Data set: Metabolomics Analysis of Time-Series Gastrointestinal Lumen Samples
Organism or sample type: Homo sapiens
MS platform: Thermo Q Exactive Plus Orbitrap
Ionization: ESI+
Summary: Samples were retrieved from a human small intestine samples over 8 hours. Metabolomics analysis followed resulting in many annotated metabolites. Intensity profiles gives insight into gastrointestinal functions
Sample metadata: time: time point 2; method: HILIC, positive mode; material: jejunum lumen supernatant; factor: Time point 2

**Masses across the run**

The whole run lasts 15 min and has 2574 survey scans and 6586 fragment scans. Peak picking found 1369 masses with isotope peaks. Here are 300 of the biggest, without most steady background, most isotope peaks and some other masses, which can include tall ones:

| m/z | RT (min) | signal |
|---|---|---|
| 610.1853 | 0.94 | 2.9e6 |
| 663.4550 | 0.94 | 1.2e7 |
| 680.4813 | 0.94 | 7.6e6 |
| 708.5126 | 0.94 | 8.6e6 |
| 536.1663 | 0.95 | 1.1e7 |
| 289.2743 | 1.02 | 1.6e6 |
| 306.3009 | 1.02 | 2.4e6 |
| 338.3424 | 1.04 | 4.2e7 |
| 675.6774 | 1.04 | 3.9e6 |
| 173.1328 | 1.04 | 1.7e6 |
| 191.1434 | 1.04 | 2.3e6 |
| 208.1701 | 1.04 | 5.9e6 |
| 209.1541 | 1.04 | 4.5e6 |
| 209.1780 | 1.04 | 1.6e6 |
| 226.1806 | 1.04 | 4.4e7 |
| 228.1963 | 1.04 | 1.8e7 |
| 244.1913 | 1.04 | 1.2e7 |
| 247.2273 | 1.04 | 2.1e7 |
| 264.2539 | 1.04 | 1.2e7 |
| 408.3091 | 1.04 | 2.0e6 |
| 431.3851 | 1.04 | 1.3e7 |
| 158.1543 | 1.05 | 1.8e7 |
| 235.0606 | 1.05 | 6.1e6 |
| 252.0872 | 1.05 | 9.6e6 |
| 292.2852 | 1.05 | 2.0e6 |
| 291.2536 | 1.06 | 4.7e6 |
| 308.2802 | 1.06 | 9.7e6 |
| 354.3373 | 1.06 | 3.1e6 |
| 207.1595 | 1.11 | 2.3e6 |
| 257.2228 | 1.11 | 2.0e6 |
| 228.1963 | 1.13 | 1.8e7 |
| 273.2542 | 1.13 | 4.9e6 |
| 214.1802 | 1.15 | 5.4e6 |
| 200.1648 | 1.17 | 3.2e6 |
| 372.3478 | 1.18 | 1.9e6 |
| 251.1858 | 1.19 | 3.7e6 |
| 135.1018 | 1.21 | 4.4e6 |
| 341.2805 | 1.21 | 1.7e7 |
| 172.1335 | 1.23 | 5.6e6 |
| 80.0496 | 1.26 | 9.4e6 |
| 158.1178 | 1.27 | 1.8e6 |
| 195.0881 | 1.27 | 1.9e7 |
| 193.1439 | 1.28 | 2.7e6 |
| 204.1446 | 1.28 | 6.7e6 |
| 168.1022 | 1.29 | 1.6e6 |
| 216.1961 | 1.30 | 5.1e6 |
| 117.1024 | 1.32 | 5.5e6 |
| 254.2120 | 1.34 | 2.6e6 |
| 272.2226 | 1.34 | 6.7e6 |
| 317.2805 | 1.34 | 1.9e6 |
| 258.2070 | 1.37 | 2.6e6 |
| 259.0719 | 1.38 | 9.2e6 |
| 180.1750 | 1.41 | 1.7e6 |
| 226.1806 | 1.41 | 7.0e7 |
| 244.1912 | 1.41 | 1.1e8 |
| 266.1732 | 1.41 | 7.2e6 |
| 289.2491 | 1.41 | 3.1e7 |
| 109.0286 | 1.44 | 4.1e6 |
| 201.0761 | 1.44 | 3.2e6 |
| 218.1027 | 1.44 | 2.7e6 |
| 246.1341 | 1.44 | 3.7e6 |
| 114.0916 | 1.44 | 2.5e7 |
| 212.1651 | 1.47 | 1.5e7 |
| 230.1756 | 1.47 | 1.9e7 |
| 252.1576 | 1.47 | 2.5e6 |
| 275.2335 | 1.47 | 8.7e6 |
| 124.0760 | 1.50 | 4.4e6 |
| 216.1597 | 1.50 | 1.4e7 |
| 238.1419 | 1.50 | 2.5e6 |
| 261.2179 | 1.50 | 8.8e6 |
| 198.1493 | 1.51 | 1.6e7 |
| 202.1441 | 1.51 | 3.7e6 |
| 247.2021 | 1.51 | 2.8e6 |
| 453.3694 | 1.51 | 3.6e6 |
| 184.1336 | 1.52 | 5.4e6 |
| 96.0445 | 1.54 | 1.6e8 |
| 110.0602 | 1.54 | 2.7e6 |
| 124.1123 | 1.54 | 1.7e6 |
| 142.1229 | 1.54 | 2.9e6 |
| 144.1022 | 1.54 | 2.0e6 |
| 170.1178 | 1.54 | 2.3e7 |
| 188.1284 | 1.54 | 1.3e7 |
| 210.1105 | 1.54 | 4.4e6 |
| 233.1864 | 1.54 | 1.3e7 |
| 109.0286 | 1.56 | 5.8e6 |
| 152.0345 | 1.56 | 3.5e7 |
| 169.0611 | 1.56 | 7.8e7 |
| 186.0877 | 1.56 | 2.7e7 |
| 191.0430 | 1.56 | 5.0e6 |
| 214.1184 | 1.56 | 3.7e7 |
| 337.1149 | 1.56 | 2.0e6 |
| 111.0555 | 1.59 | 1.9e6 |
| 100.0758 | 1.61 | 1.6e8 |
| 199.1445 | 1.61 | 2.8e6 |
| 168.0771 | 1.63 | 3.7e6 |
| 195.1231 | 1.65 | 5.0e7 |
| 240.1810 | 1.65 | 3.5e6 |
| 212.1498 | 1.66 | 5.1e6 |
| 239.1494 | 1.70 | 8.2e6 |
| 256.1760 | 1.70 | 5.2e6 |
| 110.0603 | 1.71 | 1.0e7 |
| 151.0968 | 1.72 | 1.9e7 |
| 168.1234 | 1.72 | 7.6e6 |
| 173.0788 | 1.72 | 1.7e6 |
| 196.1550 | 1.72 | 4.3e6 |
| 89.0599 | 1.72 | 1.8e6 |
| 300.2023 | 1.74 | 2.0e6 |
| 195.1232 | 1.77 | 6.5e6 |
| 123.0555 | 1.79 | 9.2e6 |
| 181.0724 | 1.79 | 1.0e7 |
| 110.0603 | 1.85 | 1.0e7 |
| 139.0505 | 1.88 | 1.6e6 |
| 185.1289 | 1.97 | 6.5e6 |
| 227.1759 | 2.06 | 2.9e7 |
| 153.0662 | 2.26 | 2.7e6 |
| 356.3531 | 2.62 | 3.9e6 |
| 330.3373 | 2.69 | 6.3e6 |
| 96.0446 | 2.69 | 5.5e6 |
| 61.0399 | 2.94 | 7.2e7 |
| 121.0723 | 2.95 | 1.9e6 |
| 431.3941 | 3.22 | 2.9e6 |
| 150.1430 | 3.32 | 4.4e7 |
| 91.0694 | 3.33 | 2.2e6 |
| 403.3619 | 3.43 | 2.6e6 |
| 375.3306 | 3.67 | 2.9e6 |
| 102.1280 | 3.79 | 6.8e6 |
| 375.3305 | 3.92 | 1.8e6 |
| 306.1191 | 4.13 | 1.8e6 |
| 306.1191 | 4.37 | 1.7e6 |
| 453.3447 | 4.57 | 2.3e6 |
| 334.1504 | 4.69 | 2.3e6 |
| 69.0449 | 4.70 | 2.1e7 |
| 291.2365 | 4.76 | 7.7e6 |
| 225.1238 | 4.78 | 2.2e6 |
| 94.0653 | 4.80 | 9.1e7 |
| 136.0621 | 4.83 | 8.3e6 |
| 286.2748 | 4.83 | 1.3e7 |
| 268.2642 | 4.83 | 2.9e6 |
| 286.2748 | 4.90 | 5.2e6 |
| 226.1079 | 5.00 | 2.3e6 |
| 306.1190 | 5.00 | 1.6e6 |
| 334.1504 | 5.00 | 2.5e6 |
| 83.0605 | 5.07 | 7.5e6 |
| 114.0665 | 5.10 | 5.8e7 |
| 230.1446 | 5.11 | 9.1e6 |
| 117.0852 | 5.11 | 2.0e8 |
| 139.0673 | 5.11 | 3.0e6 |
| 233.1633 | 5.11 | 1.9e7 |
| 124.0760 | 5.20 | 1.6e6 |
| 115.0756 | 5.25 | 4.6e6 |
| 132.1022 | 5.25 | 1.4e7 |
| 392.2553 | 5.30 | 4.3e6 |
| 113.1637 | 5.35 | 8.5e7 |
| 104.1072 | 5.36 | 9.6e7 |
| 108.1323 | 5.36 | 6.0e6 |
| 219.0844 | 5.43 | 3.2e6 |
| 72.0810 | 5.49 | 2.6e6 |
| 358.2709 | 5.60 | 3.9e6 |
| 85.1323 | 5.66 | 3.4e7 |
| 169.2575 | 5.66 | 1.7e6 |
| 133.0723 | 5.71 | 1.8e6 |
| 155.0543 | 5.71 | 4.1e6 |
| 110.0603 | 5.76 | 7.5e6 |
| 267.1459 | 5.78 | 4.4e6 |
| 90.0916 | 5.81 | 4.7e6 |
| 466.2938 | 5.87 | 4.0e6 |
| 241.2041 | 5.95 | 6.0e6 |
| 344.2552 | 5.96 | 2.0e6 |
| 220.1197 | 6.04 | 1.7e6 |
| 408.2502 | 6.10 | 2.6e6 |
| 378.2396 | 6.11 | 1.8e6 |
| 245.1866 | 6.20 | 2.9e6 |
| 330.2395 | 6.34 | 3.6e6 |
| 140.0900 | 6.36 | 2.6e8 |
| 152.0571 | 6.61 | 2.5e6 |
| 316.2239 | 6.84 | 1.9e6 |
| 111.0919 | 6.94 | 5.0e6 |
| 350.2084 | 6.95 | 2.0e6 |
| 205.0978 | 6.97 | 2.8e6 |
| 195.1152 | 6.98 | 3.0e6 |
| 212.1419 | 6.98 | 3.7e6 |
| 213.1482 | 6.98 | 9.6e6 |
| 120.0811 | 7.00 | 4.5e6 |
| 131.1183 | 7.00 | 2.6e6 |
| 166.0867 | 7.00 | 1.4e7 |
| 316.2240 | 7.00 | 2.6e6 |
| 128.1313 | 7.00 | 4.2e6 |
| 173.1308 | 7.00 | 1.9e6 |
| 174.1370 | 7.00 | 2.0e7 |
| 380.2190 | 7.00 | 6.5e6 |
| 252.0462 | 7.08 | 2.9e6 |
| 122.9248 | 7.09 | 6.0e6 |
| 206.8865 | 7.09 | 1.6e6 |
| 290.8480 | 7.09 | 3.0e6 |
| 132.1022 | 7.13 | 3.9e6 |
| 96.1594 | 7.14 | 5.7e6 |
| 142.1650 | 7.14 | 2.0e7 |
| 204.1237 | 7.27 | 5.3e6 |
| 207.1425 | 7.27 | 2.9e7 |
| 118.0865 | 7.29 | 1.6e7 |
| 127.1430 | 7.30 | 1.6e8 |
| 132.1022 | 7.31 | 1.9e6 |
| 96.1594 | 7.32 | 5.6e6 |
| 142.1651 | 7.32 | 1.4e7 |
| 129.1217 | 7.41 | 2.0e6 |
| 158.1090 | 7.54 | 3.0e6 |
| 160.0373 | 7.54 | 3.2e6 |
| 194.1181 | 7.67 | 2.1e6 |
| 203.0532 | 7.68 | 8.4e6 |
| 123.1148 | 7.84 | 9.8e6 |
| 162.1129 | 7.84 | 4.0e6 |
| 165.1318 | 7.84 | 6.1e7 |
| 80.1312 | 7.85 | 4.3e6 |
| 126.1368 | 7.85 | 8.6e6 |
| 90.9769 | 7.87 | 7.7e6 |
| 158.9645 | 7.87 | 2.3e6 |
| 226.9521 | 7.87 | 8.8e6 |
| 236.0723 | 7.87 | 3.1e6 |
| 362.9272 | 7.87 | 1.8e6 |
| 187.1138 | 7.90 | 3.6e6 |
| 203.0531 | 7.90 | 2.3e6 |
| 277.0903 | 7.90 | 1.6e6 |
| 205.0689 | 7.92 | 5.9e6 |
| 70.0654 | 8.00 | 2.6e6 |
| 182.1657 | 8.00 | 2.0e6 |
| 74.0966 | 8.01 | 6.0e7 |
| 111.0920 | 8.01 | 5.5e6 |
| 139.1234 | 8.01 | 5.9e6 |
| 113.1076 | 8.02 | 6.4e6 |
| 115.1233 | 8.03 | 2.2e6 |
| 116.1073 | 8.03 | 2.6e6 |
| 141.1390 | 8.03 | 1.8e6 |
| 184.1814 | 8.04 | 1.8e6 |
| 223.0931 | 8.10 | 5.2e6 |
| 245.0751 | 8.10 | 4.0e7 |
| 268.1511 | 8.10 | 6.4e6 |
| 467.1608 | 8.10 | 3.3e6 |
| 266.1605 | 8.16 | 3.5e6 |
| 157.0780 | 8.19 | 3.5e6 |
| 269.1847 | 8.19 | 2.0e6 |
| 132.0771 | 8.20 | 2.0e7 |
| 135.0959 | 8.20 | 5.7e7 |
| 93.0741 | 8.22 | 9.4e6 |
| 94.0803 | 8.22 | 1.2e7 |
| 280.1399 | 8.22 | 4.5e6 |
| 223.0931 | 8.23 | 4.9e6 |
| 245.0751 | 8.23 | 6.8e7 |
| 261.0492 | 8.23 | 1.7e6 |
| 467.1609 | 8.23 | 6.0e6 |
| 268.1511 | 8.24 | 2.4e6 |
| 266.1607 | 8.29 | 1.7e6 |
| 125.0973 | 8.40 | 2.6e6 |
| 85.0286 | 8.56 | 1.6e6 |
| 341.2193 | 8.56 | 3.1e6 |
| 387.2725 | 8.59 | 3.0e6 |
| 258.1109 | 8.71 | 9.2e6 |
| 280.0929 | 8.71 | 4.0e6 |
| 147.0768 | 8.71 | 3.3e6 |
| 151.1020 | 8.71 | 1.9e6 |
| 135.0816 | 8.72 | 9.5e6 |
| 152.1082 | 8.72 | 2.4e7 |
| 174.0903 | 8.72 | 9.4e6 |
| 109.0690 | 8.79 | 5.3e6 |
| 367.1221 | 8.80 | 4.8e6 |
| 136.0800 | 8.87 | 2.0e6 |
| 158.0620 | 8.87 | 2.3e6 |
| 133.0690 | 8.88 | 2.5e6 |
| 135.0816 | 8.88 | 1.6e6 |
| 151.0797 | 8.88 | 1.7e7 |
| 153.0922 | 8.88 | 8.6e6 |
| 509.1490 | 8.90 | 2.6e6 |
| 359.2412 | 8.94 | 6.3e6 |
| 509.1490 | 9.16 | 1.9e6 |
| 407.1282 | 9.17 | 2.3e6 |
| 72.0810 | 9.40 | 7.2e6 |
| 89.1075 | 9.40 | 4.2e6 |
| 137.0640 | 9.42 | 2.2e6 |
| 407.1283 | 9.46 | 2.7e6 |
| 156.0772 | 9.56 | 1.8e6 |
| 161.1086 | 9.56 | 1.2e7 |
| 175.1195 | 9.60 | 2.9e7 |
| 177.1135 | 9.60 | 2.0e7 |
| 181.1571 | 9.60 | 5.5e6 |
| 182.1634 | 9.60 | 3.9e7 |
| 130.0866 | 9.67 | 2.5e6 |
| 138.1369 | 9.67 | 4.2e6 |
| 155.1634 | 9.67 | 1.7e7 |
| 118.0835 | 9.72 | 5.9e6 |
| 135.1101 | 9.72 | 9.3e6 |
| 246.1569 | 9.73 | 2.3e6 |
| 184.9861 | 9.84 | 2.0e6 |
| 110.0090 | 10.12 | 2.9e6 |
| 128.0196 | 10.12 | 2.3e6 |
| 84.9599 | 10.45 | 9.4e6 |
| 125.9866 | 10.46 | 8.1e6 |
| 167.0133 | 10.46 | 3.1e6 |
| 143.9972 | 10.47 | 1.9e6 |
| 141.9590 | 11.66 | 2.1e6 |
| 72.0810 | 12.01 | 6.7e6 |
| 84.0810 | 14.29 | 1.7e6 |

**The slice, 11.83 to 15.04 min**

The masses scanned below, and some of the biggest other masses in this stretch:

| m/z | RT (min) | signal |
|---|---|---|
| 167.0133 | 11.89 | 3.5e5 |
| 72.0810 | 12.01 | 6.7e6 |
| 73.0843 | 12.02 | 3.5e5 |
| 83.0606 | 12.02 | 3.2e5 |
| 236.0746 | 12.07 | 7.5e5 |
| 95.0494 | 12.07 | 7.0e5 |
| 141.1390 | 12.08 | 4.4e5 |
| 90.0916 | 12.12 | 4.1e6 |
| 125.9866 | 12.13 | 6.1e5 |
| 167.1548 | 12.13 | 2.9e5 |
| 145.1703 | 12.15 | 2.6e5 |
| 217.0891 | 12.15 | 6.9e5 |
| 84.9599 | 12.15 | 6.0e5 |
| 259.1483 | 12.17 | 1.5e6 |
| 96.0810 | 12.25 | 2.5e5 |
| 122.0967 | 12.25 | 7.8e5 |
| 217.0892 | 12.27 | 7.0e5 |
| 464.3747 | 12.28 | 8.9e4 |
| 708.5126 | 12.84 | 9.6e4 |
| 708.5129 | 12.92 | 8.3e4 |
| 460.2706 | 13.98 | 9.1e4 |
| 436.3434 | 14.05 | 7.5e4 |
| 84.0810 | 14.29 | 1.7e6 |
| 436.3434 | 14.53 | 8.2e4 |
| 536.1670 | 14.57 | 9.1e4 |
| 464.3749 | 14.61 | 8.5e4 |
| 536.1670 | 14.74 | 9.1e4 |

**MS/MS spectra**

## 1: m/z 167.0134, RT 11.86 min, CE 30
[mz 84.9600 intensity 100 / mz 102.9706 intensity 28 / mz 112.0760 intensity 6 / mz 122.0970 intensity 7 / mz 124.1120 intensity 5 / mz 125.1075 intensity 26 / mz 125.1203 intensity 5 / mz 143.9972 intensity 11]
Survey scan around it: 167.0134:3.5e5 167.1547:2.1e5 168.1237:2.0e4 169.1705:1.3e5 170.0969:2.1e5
Reads as inorganic or metal-containing ion. (p = 0.80)

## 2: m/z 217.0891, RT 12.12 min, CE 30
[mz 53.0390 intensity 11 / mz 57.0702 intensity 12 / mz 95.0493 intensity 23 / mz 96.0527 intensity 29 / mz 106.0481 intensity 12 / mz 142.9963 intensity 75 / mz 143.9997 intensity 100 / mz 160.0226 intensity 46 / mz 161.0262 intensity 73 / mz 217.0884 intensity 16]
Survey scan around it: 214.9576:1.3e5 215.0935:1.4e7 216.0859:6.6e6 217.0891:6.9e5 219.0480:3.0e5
Likely magnesium adduct ion: MgC4H16N3O4Na+. (p = 0.55)

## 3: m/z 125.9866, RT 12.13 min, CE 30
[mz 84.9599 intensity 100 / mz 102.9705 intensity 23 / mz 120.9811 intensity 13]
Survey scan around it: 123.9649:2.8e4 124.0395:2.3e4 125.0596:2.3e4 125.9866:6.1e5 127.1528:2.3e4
Likely calcium adduct ion: CaC3H4NO2+. (p = 0.65)

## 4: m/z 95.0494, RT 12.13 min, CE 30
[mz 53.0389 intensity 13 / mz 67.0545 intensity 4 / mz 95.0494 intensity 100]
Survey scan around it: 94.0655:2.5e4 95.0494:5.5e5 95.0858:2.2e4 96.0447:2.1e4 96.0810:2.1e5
Ion C6H7O+, likely [M+H]+ of C6H6O; structure open. (p = 0.86).
Candidates for C6H6O [M+H]+, with the chance of each: Phenol, Oc1ccccc1, p=0.41; bicyclo[2.2.0]hex-5-en-2-one, O=C1CC2C=CC12, p=0.04; something else, p=0.55
Peaks: 95.0494 = precursor; 67.0545 = C5H7+ loss of CO; 53.0389 = C4H5+ loss of C2H2O

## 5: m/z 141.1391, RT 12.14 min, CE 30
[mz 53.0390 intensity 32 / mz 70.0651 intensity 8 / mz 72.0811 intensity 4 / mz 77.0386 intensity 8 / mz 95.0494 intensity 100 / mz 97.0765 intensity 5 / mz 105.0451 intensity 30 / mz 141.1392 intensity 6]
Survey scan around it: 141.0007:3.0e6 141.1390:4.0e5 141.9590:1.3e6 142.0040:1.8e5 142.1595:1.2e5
Ion C8H17N2+, likely [M+H]+ of C8H16N2; structure open. Much of the strong signal is not assigned to this ion. The spectrum may be mixed.

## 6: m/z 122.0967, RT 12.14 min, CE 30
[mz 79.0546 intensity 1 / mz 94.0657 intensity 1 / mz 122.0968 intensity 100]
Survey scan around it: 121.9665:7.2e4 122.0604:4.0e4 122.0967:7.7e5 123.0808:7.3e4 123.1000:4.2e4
Ion C8H12N+, likely [M+H]+ of C8H11N; structure open. A better scan would help confirm this. (p = 0.88).
Candidates for C8H11N [M+H]+, with the chance of each: 5-Ethyl-2-methylpyridine, CCc1ccc(C)nc1, p=0.33; 4-ethylaniline, CCc1ccc(N)cc1, p=0.10; 2,4,6-Trimethylpyridine, Cc1cc(C)nc(C)c1, p=0.07; something else, p=0.50
Peaks: 122.0968 = precursor; 94.0657 = C6H8N+ loss of C2H4; 79.0546 = C6H7+ loss of C2H5N

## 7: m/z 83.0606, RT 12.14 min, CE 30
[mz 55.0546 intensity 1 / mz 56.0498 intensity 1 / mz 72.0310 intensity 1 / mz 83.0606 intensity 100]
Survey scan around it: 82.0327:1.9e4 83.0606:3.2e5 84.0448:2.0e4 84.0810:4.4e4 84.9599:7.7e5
Ion C4H7N2+, likely [M+H]+ of C4H6N2; structure open.

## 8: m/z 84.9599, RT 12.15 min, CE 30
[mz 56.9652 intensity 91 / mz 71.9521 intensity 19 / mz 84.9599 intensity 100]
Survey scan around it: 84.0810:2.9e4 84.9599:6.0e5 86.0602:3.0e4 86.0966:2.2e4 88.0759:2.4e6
Reads as inorganic or metal-containing ion. A better scan would help confirm this. (p = 0.78)

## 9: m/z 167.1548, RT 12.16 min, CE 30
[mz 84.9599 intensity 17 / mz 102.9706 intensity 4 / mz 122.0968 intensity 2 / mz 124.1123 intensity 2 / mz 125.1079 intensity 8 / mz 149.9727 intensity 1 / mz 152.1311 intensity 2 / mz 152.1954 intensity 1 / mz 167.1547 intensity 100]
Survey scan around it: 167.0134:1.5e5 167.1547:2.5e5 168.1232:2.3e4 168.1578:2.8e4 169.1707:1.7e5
Ion formula probably C10H19N2+.

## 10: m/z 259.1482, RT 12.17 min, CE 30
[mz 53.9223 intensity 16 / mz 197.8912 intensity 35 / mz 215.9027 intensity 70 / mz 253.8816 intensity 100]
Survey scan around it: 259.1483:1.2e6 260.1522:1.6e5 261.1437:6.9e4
Reads as inorganic or metal-containing ion. A better scan would help confirm this. (p = 0.78)

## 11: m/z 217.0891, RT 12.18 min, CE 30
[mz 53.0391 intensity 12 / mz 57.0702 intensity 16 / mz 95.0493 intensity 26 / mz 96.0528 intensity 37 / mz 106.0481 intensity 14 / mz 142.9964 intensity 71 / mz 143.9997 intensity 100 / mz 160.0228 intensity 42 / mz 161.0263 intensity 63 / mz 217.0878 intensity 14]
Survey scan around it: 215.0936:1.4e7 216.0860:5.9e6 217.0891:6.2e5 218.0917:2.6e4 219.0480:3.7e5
Likely magnesium adduct ion: MgC4H16N3O4Na+. (p = 0.55)

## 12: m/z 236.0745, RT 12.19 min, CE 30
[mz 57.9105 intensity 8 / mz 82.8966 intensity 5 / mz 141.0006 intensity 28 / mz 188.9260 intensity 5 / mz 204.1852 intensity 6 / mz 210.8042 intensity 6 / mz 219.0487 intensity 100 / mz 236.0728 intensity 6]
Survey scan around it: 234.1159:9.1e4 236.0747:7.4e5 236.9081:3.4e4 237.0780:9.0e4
Ion formula probably C12H14NO2S+. (p = 0.73).
Peaks: 236.0728 = precursor; 219.0487 = C12H11O2S+ loss of NH3; 141.0006 = C6H5O2S+ loss of C6H9N

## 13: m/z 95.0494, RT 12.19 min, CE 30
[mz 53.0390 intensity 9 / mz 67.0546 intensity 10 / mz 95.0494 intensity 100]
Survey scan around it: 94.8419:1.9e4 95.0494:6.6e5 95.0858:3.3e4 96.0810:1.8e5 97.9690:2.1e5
Ion C6H7O+, likely [M+H]+ of C6H6O; structure open. (p = 0.86).
Candidates for C6H6O [M+H]+, with the chance of each: Phenol, Oc1ccccc1, p=0.41; bicyclo[2.2.0]hex-5-en-2-one, O=C1CC2C=CC12, p=0.04; something else, p=0.55
Peaks: 95.0494 = precursor; 67.0546 = C5H7+ loss of CO; 53.0390 = C4H5+ loss of C2H2O

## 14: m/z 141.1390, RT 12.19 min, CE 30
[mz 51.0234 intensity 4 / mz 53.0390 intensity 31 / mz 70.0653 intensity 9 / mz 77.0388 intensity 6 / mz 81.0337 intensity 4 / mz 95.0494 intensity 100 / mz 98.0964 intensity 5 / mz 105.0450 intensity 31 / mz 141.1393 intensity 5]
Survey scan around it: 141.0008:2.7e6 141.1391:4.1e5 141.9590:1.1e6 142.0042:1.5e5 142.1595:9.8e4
Ion C8H17N2+, likely [M+H]+ of C8H16N2; structure open. Much of the strong signal is not assigned to this ion. The spectrum may be mixed.

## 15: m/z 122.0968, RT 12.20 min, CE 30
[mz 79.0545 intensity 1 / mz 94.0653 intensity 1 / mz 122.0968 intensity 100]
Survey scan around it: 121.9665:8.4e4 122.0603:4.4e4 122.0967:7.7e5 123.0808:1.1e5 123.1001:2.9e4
Ion C8H12N+, likely [M+H]+ of C8H11N; structure open. A better scan would help confirm this. (p = 0.90).
Candidates for C8H11N [M+H]+, with the chance of each: 5-Ethyl-2-methylpyridine, CCc1ccc(C)nc1, p=0.37; 2,4,6-Trimethylpyridine, Cc1cc(C)nc(C)c1, p=0.09; 4-ethylaniline, CCc1ccc(N)cc1, p=0.09; something else, p=0.45
Peaks: 122.0968 = precursor; 94.0653 = C6H8N+ loss of C2H4; 79.0545 = C6H7+ loss of C2H5N

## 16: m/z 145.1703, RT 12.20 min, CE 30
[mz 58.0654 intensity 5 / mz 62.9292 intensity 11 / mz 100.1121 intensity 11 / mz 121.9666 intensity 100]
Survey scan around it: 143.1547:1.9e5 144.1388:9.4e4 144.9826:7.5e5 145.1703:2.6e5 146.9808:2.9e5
Ion C8H21N2+, likely [M+H]+ of C8H20N2; structure open. Much of the strong signal is not assigned to this ion. The spectrum may be mixed.

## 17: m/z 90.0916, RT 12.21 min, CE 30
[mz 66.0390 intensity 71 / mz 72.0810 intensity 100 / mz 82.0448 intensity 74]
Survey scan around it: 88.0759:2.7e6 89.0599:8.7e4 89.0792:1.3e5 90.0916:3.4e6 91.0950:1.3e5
Ion C4H12NO+, likely [M+H]+ of C4H11NO; structure open.

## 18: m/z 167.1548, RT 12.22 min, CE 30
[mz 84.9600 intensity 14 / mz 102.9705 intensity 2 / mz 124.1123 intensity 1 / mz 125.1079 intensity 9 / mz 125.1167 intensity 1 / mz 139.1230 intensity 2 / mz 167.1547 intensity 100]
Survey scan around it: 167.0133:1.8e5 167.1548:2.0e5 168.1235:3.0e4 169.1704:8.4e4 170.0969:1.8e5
Ion formula C10H19N2+; adduct and structure open. A better scan would help confirm this.

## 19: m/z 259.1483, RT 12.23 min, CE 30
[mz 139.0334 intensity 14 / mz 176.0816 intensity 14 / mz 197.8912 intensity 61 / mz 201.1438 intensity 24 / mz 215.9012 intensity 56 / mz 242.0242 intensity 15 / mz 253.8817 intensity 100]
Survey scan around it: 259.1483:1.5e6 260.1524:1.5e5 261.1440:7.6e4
Reads as inorganic or metal-containing ion. A better scan would help confirm this. (p = 0.78)

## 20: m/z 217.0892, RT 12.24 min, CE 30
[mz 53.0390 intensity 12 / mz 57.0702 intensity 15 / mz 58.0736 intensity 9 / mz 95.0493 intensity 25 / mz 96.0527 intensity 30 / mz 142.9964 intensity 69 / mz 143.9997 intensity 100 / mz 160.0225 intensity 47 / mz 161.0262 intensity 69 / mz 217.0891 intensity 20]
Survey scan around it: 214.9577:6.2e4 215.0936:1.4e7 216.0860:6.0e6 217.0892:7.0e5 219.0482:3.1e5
Likely magnesium adduct ion: MgC4H16N3O4Na+. (p = 0.55)

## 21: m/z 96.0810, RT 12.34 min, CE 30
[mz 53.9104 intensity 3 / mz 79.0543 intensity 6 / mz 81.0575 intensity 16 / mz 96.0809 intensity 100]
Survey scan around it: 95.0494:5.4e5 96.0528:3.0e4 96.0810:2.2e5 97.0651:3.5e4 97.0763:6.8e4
Ion formula C6H10N+; adduct and structure open. (p = 1.00).
Peaks: 96.0809 = precursor; 79.0543 = C6H7+ loss of NH3

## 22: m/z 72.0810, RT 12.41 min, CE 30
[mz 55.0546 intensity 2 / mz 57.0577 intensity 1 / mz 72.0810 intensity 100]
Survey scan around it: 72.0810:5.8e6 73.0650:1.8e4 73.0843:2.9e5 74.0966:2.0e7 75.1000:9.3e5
Ion formula C4H10N+; adduct and structure open. (p = 1.00).
Peaks: 72.0810 = precursor; 55.0546 = C4H7+ loss of NH3

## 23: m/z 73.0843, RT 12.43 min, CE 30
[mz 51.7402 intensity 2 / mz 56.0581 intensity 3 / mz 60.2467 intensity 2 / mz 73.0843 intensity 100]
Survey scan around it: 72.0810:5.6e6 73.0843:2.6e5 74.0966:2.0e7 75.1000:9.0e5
Ion formula C4H10N+; adduct and structure open. What was isolated is the M+1 isotope of that ion.

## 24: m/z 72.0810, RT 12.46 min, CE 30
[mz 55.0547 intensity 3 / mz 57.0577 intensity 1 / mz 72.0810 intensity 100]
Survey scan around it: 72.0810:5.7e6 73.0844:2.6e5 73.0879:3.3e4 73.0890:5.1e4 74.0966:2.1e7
Ion C4H10N+, likely [M+H]+ of C4H9N; structure open. (p = 0.92).
Candidates, with the chance of each: Pyrrolidine, C1CCNC1 as [M+H]+, p=0.25; 1-amino-2-methylpropan-2-ol, CC(C)(O)CN as [M+H-H2O]+, p=0.05; something else, p=0.70
Peaks: 72.0810 = precursor; 55.0547 = C4H7+ loss of NH3

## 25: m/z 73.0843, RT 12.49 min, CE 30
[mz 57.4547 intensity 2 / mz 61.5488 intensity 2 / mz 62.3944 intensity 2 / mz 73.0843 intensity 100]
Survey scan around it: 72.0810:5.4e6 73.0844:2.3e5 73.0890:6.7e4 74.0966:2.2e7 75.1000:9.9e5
Ion formula C4H10N+; adduct and structure open. What was isolated is the M+1 isotope of that ion.

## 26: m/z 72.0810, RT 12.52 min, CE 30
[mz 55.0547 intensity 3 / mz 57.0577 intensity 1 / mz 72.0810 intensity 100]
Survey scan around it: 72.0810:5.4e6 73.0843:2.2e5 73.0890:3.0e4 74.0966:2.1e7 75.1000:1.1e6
Ion formula C4H10N+; adduct and structure open. (p = 1.00).
Peaks: 72.0810 = precursor; 55.0547 = C4H7+ loss of NH3

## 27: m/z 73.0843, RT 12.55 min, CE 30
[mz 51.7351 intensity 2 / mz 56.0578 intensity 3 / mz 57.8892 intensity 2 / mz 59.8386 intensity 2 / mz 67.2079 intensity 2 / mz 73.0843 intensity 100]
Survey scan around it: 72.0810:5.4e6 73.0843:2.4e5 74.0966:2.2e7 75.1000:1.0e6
Ion formula C4H10N+; adduct and structure open. What was isolated is the M+1 isotope of that ion.

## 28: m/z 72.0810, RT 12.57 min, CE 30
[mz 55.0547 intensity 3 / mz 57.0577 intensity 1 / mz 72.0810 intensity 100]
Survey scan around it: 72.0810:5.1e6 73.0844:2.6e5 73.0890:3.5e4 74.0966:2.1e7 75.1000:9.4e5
Ion formula C4H10N+; adduct and structure open. (p = 1.00).
Peaks: 72.0810 = precursor; 55.0547 = C4H7+ loss of NH3

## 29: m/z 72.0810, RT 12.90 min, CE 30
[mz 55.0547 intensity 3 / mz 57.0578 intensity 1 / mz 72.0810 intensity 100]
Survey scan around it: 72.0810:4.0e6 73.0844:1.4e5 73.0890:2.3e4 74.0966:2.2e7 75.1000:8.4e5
Ion C4H10N+, likely [M+H]+ of C4H9N; structure open. (p = 0.92).
Candidates, with the chance of each: Pyrrolidine, C1CCNC1 as [M+H]+, p=0.25; 1-amino-2-methylpropan-2-ol, CC(C)(O)CN as [M+H-H2O]+, p=0.05; something else, p=0.70
Peaks: 72.0810 = precursor; 55.0547 = C4H7+ loss of NH3

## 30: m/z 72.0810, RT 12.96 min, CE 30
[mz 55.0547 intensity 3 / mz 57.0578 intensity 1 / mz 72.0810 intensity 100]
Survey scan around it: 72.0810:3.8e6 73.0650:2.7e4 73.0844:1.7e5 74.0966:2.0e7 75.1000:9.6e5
Ion C4H10N+, likely [M+H]+ of C4H9N; structure open. (p = 0.92).
Candidates, with the chance of each: Pyrrolidine, C1CCNC1 as [M+H]+, p=0.25; 1-amino-2-methylpropan-2-ol, CC(C)(O)CN as [M+H-H2O]+, p=0.05; something else, p=0.70
Peaks: 72.0810 = precursor; 55.0547 = C4H7+ loss of NH3

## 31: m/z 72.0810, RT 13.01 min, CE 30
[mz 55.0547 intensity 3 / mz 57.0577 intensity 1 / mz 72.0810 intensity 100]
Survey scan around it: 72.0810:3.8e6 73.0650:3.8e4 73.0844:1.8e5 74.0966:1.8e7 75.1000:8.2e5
Ion C4H10N+, likely [M+H]+ of C4H9N; structure open. (p = 0.92).
Candidates, with the chance of each: Pyrrolidine, C1CCNC1 as [M+H]+, p=0.25; 1-amino-2-methylpropan-2-ol, CC(C)(O)CN as [M+H-H2O]+, p=0.05; something else, p=0.70
Peaks: 72.0810 = precursor; 55.0547 = C4H7+ loss of NH3

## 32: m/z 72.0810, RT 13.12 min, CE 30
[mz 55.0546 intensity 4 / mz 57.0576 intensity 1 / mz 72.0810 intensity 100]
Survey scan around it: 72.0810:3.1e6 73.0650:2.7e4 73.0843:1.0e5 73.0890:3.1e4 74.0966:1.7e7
Ion C4H10N+, likely [M+H]+ of C4H9N; structure open. (p = 0.92).
Candidates, with the chance of each: Pyrrolidine, C1CCNC1 as [M+H]+, p=0.25; 1-amino-2-methylpropan-2-ol, CC(C)(O)CN as [M+H-H2O]+, p=0.05; something else, p=0.70
Peaks: 72.0810 = precursor; 55.0546 = C4H7+ loss of NH3

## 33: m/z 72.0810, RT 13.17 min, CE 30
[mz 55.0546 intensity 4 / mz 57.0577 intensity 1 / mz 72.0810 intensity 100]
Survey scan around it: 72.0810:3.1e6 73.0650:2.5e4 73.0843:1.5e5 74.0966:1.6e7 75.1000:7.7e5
Ion formula C4H10N+; adduct and structure open. (p = 1.00).
Peaks: 72.0810 = precursor; 55.0546 = C4H7+ loss of NH3

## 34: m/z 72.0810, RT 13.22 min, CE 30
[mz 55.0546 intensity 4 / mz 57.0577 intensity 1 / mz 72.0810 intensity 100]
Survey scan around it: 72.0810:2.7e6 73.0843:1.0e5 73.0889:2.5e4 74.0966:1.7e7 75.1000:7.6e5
Ion formula C4H10N+; adduct and structure open. (p = 1.00).
Peaks: 72.0810 = precursor; 55.0546 = C4H7+ loss of NH3

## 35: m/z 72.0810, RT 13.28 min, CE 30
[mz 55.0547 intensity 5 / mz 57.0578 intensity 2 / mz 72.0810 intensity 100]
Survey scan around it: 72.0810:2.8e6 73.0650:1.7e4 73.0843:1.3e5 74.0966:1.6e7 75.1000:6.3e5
Ion formula C4H10N+; adduct and structure open. (p = 1.00).
Peaks: 72.0810 = precursor; 55.0547 = C4H7+ loss of NH3

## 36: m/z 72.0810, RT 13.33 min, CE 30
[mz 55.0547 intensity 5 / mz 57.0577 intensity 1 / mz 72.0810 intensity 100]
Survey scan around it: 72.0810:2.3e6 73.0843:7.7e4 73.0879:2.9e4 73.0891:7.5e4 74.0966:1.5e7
Ion formula C4H10N+; adduct and structure open. (p = 1.00).
Peaks: 72.0810 = precursor; 55.0547 = C4H7+ loss of NH3

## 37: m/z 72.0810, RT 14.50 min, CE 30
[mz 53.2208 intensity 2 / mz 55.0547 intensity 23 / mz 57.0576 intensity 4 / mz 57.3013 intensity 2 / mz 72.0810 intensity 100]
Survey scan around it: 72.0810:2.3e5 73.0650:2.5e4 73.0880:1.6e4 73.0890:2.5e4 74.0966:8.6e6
Ion formula C4H10N+; adduct and structure open. (p = 1.00).
Peaks: 72.0810 = precursor; 55.0547 = C4H7+ loss of NH3

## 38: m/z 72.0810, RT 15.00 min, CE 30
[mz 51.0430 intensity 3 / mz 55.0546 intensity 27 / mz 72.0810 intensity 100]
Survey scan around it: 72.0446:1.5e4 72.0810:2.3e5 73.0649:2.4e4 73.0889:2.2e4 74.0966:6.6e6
Ion formula C4H10N+; adduct and structure open. A better scan would help confirm this. (p = 0.98).
Peaks: 72.0810 = precursor; 55.0546 = C4H7+ loss of NH3

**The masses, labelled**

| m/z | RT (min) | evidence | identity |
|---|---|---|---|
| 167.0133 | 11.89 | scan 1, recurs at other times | probably an inorganic or metal-containing ion (perhaps background, or a peak's tail) |
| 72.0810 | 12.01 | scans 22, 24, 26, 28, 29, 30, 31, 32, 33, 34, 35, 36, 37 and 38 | probably C4H9N [M+H]+ |
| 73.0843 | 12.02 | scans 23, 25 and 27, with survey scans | probably an isotope peak of 72.0810 |
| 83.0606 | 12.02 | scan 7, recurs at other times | probably C4H6N2 [M+H]+ (perhaps background, or a peak's tail) |
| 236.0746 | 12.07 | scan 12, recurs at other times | tentatively C12H14NO2S+ (perhaps background, or a peak's tail) |
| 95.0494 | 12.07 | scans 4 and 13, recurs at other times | probably C6H6O [M+H]+ (perhaps background, or a peak's tail) |
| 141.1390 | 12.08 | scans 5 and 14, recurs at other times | probably C8H16N2 [M+H]+ (the spectrum may be mixed) (perhaps background, or a peak's tail) |
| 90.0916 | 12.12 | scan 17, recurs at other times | probably C4H11NO [M+H]+ (perhaps background, or a peak's tail) |
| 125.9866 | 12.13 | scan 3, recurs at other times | probably a calcium adduct ion (perhaps background, or a peak's tail) |
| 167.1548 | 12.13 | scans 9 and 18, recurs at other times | tentatively C10H19N2+ (perhaps background, or a peak's tail) |
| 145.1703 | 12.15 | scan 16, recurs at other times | probably C8H20N2 [M+H]+ (the spectrum may be mixed) (perhaps background, or a peak's tail) |
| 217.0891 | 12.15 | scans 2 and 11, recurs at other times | probably a magnesium adduct ion (perhaps background, or a peak's tail) |
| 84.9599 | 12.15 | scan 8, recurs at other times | probably an inorganic or metal-containing ion (perhaps background, or a peak's tail) |
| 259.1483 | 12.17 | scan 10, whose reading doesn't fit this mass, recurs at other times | unknown (perhaps background, or a peak's tail) |
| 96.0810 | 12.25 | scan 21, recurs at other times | C6H10N+ (perhaps background, or a peak's tail) |
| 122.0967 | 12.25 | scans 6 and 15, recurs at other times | probably C8H11N [M+H]+ (perhaps background, or a peak's tail) |
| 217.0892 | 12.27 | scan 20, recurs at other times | probably a magnesium adduct ion (perhaps background, or a peak's tail) |
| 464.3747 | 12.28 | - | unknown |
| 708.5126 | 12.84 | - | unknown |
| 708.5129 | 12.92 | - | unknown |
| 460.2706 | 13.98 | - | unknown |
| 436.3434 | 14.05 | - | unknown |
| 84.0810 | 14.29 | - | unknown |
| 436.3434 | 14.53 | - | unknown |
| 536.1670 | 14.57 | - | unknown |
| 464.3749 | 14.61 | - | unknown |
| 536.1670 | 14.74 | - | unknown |